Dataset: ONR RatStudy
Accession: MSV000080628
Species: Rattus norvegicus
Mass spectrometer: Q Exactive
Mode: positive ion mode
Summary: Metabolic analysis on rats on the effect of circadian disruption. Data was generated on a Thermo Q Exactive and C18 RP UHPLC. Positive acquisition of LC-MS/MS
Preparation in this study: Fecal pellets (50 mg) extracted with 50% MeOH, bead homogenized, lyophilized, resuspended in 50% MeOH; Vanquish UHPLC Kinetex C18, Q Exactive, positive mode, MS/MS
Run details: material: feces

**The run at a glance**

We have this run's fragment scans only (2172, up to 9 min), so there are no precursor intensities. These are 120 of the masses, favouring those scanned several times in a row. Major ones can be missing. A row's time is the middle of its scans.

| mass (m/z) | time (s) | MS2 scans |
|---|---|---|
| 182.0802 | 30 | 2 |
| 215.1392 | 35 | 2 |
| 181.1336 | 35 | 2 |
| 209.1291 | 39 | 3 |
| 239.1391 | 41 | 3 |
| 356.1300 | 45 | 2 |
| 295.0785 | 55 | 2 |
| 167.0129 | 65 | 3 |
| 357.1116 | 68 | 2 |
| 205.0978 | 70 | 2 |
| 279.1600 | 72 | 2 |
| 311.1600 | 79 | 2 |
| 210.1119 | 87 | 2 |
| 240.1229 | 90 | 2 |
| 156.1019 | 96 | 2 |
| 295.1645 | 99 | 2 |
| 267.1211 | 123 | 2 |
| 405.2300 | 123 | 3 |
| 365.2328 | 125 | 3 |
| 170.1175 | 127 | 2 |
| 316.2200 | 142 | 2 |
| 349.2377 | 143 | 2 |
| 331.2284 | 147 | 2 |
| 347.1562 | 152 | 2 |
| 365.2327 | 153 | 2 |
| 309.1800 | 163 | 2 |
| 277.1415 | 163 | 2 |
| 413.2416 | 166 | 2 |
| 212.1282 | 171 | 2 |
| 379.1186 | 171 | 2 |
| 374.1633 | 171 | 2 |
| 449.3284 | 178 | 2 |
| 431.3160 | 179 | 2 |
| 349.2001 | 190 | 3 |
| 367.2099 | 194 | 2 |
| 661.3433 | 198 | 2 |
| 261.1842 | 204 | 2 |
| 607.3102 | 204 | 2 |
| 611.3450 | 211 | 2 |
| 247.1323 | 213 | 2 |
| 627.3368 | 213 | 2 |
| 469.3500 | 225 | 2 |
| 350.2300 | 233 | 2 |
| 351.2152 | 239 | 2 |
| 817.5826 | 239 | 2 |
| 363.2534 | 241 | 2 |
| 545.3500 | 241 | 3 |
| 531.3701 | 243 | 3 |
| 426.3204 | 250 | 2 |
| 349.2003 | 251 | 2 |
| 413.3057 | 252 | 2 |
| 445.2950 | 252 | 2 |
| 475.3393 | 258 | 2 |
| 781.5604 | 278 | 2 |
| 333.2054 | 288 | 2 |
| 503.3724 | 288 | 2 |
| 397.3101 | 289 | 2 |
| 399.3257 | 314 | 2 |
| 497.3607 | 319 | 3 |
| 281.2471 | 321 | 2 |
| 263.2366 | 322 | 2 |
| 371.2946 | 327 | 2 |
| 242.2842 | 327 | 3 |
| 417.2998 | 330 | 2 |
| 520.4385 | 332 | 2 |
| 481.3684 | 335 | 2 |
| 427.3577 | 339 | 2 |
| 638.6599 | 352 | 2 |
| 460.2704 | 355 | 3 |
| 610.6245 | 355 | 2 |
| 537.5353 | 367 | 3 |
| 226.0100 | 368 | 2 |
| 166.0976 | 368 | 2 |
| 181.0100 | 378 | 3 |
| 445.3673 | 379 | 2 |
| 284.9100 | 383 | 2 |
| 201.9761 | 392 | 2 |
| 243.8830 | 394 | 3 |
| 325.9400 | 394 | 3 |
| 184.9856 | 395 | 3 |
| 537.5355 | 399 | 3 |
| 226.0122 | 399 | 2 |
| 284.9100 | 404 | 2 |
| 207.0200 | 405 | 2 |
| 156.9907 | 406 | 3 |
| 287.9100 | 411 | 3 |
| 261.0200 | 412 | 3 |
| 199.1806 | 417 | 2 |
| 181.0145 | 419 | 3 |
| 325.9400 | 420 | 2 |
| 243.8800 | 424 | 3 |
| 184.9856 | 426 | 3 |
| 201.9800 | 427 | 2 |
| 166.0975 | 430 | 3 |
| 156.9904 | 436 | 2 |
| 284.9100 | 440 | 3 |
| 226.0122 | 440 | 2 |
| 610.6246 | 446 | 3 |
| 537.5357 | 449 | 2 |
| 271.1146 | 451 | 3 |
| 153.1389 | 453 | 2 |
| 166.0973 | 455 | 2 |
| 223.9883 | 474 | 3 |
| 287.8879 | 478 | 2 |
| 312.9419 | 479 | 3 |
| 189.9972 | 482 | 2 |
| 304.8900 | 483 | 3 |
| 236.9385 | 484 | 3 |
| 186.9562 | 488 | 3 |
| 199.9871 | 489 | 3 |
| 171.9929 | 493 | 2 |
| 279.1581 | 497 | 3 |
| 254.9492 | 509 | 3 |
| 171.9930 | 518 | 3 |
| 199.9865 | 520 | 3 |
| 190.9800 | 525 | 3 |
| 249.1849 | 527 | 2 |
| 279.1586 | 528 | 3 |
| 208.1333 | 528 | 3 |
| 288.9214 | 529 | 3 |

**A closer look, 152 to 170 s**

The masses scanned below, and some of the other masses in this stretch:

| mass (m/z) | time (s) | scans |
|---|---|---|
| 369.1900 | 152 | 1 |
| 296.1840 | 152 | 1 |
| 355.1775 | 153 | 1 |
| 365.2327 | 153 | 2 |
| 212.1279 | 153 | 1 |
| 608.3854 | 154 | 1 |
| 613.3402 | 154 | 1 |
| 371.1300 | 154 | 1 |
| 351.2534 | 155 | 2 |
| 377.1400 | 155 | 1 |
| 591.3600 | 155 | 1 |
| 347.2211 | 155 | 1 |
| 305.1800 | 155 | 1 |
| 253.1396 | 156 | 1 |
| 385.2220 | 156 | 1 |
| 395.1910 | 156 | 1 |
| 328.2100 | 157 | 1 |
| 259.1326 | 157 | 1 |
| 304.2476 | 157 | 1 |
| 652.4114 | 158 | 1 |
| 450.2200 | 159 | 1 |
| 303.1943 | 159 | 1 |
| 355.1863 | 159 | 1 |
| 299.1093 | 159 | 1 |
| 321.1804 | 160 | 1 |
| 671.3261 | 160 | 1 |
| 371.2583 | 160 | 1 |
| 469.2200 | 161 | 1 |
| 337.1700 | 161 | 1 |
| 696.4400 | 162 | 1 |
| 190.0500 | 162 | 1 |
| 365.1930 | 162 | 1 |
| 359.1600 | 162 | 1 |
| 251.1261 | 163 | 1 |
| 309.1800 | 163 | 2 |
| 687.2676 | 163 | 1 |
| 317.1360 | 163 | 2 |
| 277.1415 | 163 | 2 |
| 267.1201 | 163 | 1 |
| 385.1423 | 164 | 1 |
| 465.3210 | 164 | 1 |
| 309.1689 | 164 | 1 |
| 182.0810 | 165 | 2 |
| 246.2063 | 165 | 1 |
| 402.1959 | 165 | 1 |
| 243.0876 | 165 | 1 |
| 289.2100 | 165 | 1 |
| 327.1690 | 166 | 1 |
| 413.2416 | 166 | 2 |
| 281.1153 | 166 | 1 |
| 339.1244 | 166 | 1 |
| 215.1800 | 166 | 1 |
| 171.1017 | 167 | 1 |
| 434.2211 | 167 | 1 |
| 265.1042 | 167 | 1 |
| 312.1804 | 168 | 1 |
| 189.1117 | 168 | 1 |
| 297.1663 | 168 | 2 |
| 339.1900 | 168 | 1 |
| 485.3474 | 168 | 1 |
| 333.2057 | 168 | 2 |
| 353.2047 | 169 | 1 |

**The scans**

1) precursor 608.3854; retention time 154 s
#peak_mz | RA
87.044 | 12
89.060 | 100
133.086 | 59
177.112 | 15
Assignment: Assigned ions: 177.112 C8H17O4+, 133.086 C6H13O3+, 89.060 C4H9O2+, 87.044 C4H7O2+. Tentative: HO-PEG13-OH (C26H54O14, [M+NH4]+), OCCOCCOCCOCCOCCOCCOCCOCCOCCOCCOCCOCCOCCO, or a close isomer.

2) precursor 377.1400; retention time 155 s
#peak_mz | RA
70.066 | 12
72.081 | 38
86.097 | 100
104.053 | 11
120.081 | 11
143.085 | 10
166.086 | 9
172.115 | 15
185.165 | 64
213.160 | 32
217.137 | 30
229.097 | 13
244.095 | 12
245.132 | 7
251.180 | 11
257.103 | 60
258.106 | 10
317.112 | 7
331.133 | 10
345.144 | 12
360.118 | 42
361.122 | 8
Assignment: By mass alone: 143.085 C11H11+, 120.081 C8H10N+, 86.097 C5H12N+, 72.081 C4H10N+, 70.066 C4H8N+. Often a marker: 86.097 (leucine or isoleucine immonium); isomers are possible. No confident formula. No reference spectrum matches.

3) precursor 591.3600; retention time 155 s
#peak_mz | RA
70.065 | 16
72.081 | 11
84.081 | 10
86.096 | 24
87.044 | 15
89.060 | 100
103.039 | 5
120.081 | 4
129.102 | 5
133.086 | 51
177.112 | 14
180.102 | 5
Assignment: Appears at about the same time as scan 1, and together they fit one molecule, C26H54O14, as [M+NH4]+ there and [M+H]+ here. From this scan alone: By mass alone: 89.060 C4H9O2+, 87.044 C4H7O2+, 86.096 C5H12N+, 72.081 C4H10N+, 70.065 C4H8N+. Often a marker: 89.060 (polyethylene glycol unit), 86.096 (leucine or isoleucine immonium), 70.065 (proline immonium); isomers are possible. No confident formula. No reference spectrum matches.

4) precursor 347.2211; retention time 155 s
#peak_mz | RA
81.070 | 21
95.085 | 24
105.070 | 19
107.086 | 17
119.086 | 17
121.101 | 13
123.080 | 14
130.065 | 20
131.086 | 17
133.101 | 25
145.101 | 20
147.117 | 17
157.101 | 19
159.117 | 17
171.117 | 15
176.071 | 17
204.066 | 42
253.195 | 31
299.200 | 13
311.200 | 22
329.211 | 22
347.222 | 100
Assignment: Neutral losses: H2O to 329.211, 2 H2O to 311.200. Likely formula C21H30O4 ([M+H]+, ion C21H31O4+). (p = 0.84).
Ranked candidates for C21H30O4 [M+H]+: CC12CCC(=O)CC1=CCC1C2C(O)CC2(C)C(C(=O)CO)CCC12 (25%); 6beta-hydroxy-11-deoxycorticosterone, CC12CCC(=O)C=C1C(O)CC1C2CCC2(C)C(C(=O)CO)CCC12 (7%); CC12CCC(O)CC1=CCC1C2CCC2(C)C1CC1OC12C(=O)CO (5%); CC1CCC(O)(C(=O)CO)CCC=C2C1CCC1=CC(=O)CCC12C (4%); other (59%)

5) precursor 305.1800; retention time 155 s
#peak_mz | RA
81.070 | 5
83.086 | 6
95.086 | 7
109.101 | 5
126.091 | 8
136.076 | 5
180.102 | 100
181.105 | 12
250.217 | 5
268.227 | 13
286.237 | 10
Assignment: By mass alone: 95.086 C7H11+, 83.086 C6H11+. No confident formula. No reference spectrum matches.

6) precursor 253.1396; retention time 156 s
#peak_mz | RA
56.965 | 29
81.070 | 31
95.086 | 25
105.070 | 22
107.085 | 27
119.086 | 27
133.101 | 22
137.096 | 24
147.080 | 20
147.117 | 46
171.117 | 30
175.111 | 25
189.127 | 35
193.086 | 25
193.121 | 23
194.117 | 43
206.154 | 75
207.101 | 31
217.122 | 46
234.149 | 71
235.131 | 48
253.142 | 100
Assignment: Ion formula probably C12H22NaO4+. The call may need more than this one scan. (p = 0.55)

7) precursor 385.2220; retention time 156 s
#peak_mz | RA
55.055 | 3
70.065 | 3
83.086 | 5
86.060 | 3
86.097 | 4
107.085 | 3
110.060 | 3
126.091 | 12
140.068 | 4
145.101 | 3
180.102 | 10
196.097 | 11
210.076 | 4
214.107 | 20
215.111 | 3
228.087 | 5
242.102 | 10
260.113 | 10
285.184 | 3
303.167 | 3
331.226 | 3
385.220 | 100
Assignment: By mass alone: 145.101 C11H13+, 86.097 C5H12N+, 86.060 C4H8NO+, 83.086 C6H11+, 70.065 C4H8N+. Often a marker: 86.097 (leucine or isoleucine immonium), 70.065 (proline immonium); isomers are possible. No confident formula. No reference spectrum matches.

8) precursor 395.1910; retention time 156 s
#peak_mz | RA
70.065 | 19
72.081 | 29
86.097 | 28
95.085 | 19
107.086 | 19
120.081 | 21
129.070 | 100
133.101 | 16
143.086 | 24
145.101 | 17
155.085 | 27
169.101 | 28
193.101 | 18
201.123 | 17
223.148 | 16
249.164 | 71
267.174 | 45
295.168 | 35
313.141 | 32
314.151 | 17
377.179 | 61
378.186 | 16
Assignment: Neutral losses: H2O to 377.179. By mass alone: 169.101 C13H13+, 155.085 C12H11+, 129.070 C10H9+, 86.097 C5H12N+, 72.081 C4H10N+. Often a marker: 86.097 (leucine or isoleucine immonium); isomers are possible. No confident formula. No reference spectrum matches.

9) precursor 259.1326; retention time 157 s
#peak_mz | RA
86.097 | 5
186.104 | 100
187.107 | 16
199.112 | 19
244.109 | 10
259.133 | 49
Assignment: Neutral losses: C2H4O2 to 199.112. Likely formula C16H18O3 ([M+H]+, ion C16H19O3+). (p = 0.81)

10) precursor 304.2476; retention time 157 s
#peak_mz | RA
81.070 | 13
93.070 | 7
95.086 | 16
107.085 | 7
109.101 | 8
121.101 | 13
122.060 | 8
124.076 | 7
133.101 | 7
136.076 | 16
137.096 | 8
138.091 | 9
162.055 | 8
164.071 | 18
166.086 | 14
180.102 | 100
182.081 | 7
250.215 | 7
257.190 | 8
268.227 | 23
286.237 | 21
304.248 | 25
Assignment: Neutral losses: H2O to 286.237, 2 H2O to 268.227. Fragments: 286.237 C16H32NO3+, 268.227 C16H30NO2+, 138.091 C8H12NO+, 136.076 C8H10NO+, 95.086 C7H11+, 81.070 C6H9+. Ion formula probably C16H34NO4+.

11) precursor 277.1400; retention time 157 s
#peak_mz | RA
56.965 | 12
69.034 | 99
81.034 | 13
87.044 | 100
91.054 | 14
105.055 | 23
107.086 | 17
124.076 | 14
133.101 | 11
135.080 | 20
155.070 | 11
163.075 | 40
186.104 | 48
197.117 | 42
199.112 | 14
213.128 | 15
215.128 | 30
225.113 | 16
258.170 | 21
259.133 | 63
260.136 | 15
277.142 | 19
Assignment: Ion formula probably C14H22NaO4+. Another ion of the same compound would help confirm this. (p = 0.85)

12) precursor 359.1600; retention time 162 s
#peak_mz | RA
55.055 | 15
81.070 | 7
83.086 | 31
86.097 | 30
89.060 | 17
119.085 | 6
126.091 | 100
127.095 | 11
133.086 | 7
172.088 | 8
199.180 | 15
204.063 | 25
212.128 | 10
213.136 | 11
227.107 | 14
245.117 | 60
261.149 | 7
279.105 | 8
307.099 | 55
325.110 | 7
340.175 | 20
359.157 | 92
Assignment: By mass alone: 89.060 C4H9O2+, 86.097 C5H12N+, 83.086 C6H11+, 81.070 C6H9+, 55.055 C4H7+. Often a marker: 89.060 (polyethylene glycol unit), 86.097 (leucine or isoleucine immonium); isomers are possible. No confident formula. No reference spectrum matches.

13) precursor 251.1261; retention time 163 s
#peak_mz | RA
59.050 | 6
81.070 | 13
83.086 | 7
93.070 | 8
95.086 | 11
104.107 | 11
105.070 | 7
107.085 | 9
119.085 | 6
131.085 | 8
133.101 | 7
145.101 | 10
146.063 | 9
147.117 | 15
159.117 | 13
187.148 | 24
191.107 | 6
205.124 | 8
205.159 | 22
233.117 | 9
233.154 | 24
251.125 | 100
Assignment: Neutral losses: C5H8O4 to 119.085, C6H10O4 to 105.070. By mass alone: 159.117 C12H15+, 147.117 C11H15+, 104.107 C5H14NO+, 95.086 C7H11+, 81.070 C6H9+. Often a marker: 104.107 (choline); isomers are possible. No confident formula. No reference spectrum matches.

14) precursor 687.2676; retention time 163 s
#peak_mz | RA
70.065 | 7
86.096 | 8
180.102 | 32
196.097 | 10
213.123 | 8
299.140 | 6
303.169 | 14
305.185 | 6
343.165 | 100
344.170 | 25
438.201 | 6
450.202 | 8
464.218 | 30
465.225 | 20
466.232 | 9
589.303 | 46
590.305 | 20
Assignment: Peaks explained: 589.303 C33H41N4O6+, 213.123 C10H17N2O3+, 196.097 C10H14NO3+, 180.102 C10H14NO2+, 86.096 C5H12N+, 70.065 C4H8N+. Ion formula probably C33H43N4O10S+. (p = 0.54)

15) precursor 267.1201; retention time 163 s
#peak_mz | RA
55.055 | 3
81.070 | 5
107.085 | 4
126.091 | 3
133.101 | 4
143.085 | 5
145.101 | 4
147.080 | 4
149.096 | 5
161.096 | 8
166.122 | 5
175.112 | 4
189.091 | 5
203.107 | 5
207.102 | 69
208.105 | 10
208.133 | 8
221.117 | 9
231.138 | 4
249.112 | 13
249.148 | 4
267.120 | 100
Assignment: Ion formula probably C12H20NaO5+. A better scan would help confirm this. (p = 0.79)

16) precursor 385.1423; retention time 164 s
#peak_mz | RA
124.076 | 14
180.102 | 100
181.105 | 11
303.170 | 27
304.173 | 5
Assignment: Tentative formulas, best first: C17H25N2O6S+, score 0.21. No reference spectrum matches.

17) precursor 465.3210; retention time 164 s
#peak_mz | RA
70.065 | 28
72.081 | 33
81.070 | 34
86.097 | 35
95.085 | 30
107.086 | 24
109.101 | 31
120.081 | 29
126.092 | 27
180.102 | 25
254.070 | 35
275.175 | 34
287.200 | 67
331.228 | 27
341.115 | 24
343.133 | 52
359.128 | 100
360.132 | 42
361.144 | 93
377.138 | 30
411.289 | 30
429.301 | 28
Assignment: Neutral losses: 2 H2O to 429.301, 3 H2O to 411.289. By mass alone: 109.101 C8H13+, 95.085 C7H11+, 86.097 C5H12N+, 81.070 C6H9+, 72.081 C4H10N+. Often a marker: 86.097 (leucine or isoleucine immonium); isomers are possible. No confident formula. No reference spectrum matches.

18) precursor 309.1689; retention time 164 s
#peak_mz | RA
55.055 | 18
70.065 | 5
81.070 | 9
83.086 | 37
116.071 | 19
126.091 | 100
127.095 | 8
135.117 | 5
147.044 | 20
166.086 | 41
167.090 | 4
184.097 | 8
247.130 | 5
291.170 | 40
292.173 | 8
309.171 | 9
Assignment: The ion is C17H25O5+. A better scan would help confirm this. Much of the strong signal is not assigned to this ion.

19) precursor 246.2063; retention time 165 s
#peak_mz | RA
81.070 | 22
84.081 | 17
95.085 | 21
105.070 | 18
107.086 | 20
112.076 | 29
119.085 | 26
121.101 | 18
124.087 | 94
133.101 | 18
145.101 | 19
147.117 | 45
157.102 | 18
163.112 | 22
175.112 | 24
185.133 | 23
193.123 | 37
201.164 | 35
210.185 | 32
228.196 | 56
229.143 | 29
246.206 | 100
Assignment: Neutral losses: H2O to 228.196, 2 H2O to 210.185. Ion formula probably C13H28NO3+. (p = 0.83)

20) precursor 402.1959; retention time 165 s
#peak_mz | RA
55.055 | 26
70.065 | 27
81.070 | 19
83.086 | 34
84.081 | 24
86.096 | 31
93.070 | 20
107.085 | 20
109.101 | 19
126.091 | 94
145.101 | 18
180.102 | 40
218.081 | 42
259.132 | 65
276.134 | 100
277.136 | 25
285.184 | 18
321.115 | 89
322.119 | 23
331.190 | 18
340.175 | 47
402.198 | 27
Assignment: By mass alone: 86.096 C5H12N+, 84.081 C5H10N+, 83.086 C6H11+, 70.065 C4H8N+, 55.055 C4H7+. Often a marker: 86.096 (leucine or isoleucine immonium), 84.081 (lysine or pipecolate immonium), 70.065 (proline immonium); isomers are possible. Tentative formulas, best first: C19H32NO6S+, score 0.21. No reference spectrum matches.

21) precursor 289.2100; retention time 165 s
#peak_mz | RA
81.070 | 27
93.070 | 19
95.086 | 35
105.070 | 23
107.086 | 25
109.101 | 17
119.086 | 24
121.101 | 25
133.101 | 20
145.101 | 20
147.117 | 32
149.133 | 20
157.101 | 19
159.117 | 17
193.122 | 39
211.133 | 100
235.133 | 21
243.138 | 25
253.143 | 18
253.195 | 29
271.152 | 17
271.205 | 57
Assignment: By mass alone: 109.101 C8H13+, 95.086 C7H11+, 81.070 C6H9+. No confident formula. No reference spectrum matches.

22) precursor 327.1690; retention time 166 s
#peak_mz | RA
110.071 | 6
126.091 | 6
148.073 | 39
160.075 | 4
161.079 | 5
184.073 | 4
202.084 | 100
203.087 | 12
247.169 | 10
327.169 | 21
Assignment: Ion formula probably C17H24N2NaO3+. Another ion of the same compound would help confirm this. (p = 0.72)

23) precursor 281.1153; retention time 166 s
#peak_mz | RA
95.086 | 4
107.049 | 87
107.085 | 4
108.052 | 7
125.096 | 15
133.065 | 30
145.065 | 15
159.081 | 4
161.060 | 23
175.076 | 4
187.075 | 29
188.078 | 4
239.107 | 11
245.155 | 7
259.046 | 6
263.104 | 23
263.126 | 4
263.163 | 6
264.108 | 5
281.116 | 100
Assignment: Neutral losses: H2O to 263.104, C2H2O to 239.107. Assigned product ions: 187.075 C12H11O2+, 161.060 C10H9O2+, 133.065 C9H9O+, 107.049 C7H7O+. The ion is C18H17O3+. (p = 1.00).
Ranked candidates: Enterolactone, O=C1OCC(Cc2cccc(O)c2)C1Cc1cccc(O)c1 as [M+H-H2O]+ (24%); O=CC(=Cc1ccc(O)cc1)CC=Cc1ccc(O)cc1 as [M+H]+ (9%); other (67%)

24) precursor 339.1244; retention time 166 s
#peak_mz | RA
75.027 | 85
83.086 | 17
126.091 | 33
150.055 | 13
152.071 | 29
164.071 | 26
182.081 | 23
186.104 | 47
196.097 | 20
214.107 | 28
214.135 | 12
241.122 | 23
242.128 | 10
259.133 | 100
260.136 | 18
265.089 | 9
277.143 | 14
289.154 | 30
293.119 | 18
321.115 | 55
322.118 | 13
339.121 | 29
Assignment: Neutral losses: H2O to 321.115, CH2O2 to 293.119. Ion formula probably C20H19O5+. A better scan would help confirm this.

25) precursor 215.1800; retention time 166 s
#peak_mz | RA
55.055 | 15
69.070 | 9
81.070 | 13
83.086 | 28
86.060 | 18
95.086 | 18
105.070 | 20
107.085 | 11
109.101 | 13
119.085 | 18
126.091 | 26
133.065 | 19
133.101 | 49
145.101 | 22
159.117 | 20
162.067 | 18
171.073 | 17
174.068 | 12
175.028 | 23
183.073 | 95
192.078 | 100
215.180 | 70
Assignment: Neutral losses: C4H8 to 159.117. Ion formula probably C16H23+. Possibly formed in the source. Much of the strong signal is not assigned to this ion.

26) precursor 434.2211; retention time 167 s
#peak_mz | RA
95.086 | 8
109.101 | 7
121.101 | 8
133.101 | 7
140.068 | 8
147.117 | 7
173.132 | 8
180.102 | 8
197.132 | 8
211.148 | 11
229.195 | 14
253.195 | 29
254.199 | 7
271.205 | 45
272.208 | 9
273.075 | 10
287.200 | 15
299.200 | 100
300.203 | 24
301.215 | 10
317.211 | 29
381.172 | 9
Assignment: By mass alone: 173.132 C13H17+, 147.117 C11H15+, 133.101 C10H13+, 109.101 C8H13+, 95.086 C7H11+. No confident formula. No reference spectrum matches.

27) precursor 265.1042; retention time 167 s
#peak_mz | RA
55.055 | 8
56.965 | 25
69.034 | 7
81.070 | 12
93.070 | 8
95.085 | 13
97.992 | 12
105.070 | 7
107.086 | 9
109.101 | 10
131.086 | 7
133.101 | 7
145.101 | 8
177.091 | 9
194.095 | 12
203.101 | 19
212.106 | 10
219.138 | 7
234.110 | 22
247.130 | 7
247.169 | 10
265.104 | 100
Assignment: By mass alone: 109.101 C8H13+, 107.086 C8H11+, 95.085 C7H11+, 93.070 C7H9+, 81.070 C6H9+. No confident formula. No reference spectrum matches.

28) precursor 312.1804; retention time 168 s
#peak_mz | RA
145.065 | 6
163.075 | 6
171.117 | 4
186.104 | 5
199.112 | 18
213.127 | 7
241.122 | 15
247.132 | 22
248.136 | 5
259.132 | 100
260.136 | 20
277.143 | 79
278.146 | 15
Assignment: Neutral losses: H2O + NH3 to 277.143. Fragment formulas: 277.143 C16H21O4+, 259.132 C16H19O3+, 247.132 C15H19O3+. Ion formula probably C16H26NO5+. (p = 0.54)

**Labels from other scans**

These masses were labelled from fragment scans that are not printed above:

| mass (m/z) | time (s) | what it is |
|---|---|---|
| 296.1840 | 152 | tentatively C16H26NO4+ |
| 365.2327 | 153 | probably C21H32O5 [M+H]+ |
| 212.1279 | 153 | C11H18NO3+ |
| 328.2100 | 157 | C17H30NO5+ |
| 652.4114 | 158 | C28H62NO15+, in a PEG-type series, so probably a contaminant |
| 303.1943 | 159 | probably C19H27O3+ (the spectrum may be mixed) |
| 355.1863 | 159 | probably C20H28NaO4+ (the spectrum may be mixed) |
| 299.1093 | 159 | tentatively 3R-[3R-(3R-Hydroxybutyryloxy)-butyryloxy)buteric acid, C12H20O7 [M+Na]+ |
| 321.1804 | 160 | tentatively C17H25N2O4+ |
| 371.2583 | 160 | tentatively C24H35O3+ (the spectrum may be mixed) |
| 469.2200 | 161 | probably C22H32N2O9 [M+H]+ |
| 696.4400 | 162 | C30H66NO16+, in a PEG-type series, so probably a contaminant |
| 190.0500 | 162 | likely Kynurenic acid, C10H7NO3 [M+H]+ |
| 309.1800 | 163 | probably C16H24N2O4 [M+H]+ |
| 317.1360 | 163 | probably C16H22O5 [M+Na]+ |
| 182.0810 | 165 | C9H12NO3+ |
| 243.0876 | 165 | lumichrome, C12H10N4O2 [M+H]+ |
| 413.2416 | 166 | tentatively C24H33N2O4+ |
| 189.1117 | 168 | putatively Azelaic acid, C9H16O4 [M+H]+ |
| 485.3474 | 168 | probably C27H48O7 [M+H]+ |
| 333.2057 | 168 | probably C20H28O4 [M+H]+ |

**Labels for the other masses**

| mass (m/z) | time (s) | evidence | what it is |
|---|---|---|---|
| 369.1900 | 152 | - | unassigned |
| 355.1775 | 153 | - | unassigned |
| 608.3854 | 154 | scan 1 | tentatively HO-PEG13-OH or an isomer, C26H54O14 [M+NH4]+, usually a lab contaminant |
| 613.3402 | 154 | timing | probably [M+Na]+ of the molecule that gives 608.3854 (tentatively HO-PEG13-OH or an isomer), usually a lab contaminant |
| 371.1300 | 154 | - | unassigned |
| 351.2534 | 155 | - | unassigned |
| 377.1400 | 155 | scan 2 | unassigned |
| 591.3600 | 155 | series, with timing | probably [M+H]+ of the molecule that gives 608.3854 (tentatively HO-PEG13-OH or an isomer), usually a lab contaminant |
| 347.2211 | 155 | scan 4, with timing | probably [M+H-H2O]+ of the molecule that gives 365.2327 (C21H32O5) |
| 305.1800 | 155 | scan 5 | unassigned |
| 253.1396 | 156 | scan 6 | tentatively C12H22NaO4+ |
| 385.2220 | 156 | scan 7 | unassigned |
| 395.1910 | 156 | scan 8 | unassigned |
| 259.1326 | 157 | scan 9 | probably C16H18O3 [M+H]+ |
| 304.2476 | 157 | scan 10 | tentatively C16H34NO4+ |
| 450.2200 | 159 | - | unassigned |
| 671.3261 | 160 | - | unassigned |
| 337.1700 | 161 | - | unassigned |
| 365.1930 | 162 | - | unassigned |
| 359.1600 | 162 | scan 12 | unassigned |
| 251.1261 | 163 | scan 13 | unassigned |
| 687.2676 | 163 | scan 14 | tentatively C33H43N4O10S+ |
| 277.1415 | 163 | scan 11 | tentatively C14H22NaO4+ |
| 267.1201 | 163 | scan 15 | tentatively C12H20NaO5+ |
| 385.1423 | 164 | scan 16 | unassigned |
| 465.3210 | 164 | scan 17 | unassigned |
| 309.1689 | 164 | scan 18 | probably C17H25O5+ (the spectrum may be mixed) |
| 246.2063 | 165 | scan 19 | tentatively C13H28NO3+ |
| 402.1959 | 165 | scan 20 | unassigned |
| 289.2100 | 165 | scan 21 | unassigned |
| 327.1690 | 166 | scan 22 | tentatively C17H24N2NaO3+ |
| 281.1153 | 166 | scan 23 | C18H17O3+ |
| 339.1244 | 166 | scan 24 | tentatively C20H19O5+ |
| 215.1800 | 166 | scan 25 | tentatively C16H23+ (the spectrum may be mixed) |
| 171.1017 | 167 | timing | probably [M+H-H2O]+ of the molecule that gives 189.1117 (putatively Azelaic acid) |
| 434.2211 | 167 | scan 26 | unassigned |
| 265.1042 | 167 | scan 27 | unassigned |
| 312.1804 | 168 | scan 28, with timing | probably [M+NH4]+ of the molecule that gives 317.1360 (C16H22O5) |
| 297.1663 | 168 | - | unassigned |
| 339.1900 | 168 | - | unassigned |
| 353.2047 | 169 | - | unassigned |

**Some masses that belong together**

- At 153 s, 2 masses probably come from one molecule, C21H32O5: 365.2327 [M+H]+ and 347.2211 [M+H-H2O]+.
- At 154 s, 3 masses probably come from one molecule, tentatively HO-PEG13-OH or an isomer (C26H54O14), usually a lab contaminant: 608.3854 [M+NH4]+, 591.3600 [M+H]+ and 613.3402 [M+Na]+.
- At 163 s, 2 masses probably come from one molecule, C16H22O5: 317.1360 [M+Na]+ and 312.1804 [M+NH4]+.
- At 168 s, 2 masses probably come from one molecule, putatively Azelaic acid (C9H16O4): 189.1117 [M+H]+ and 171.1017 [M+H-H2O]+.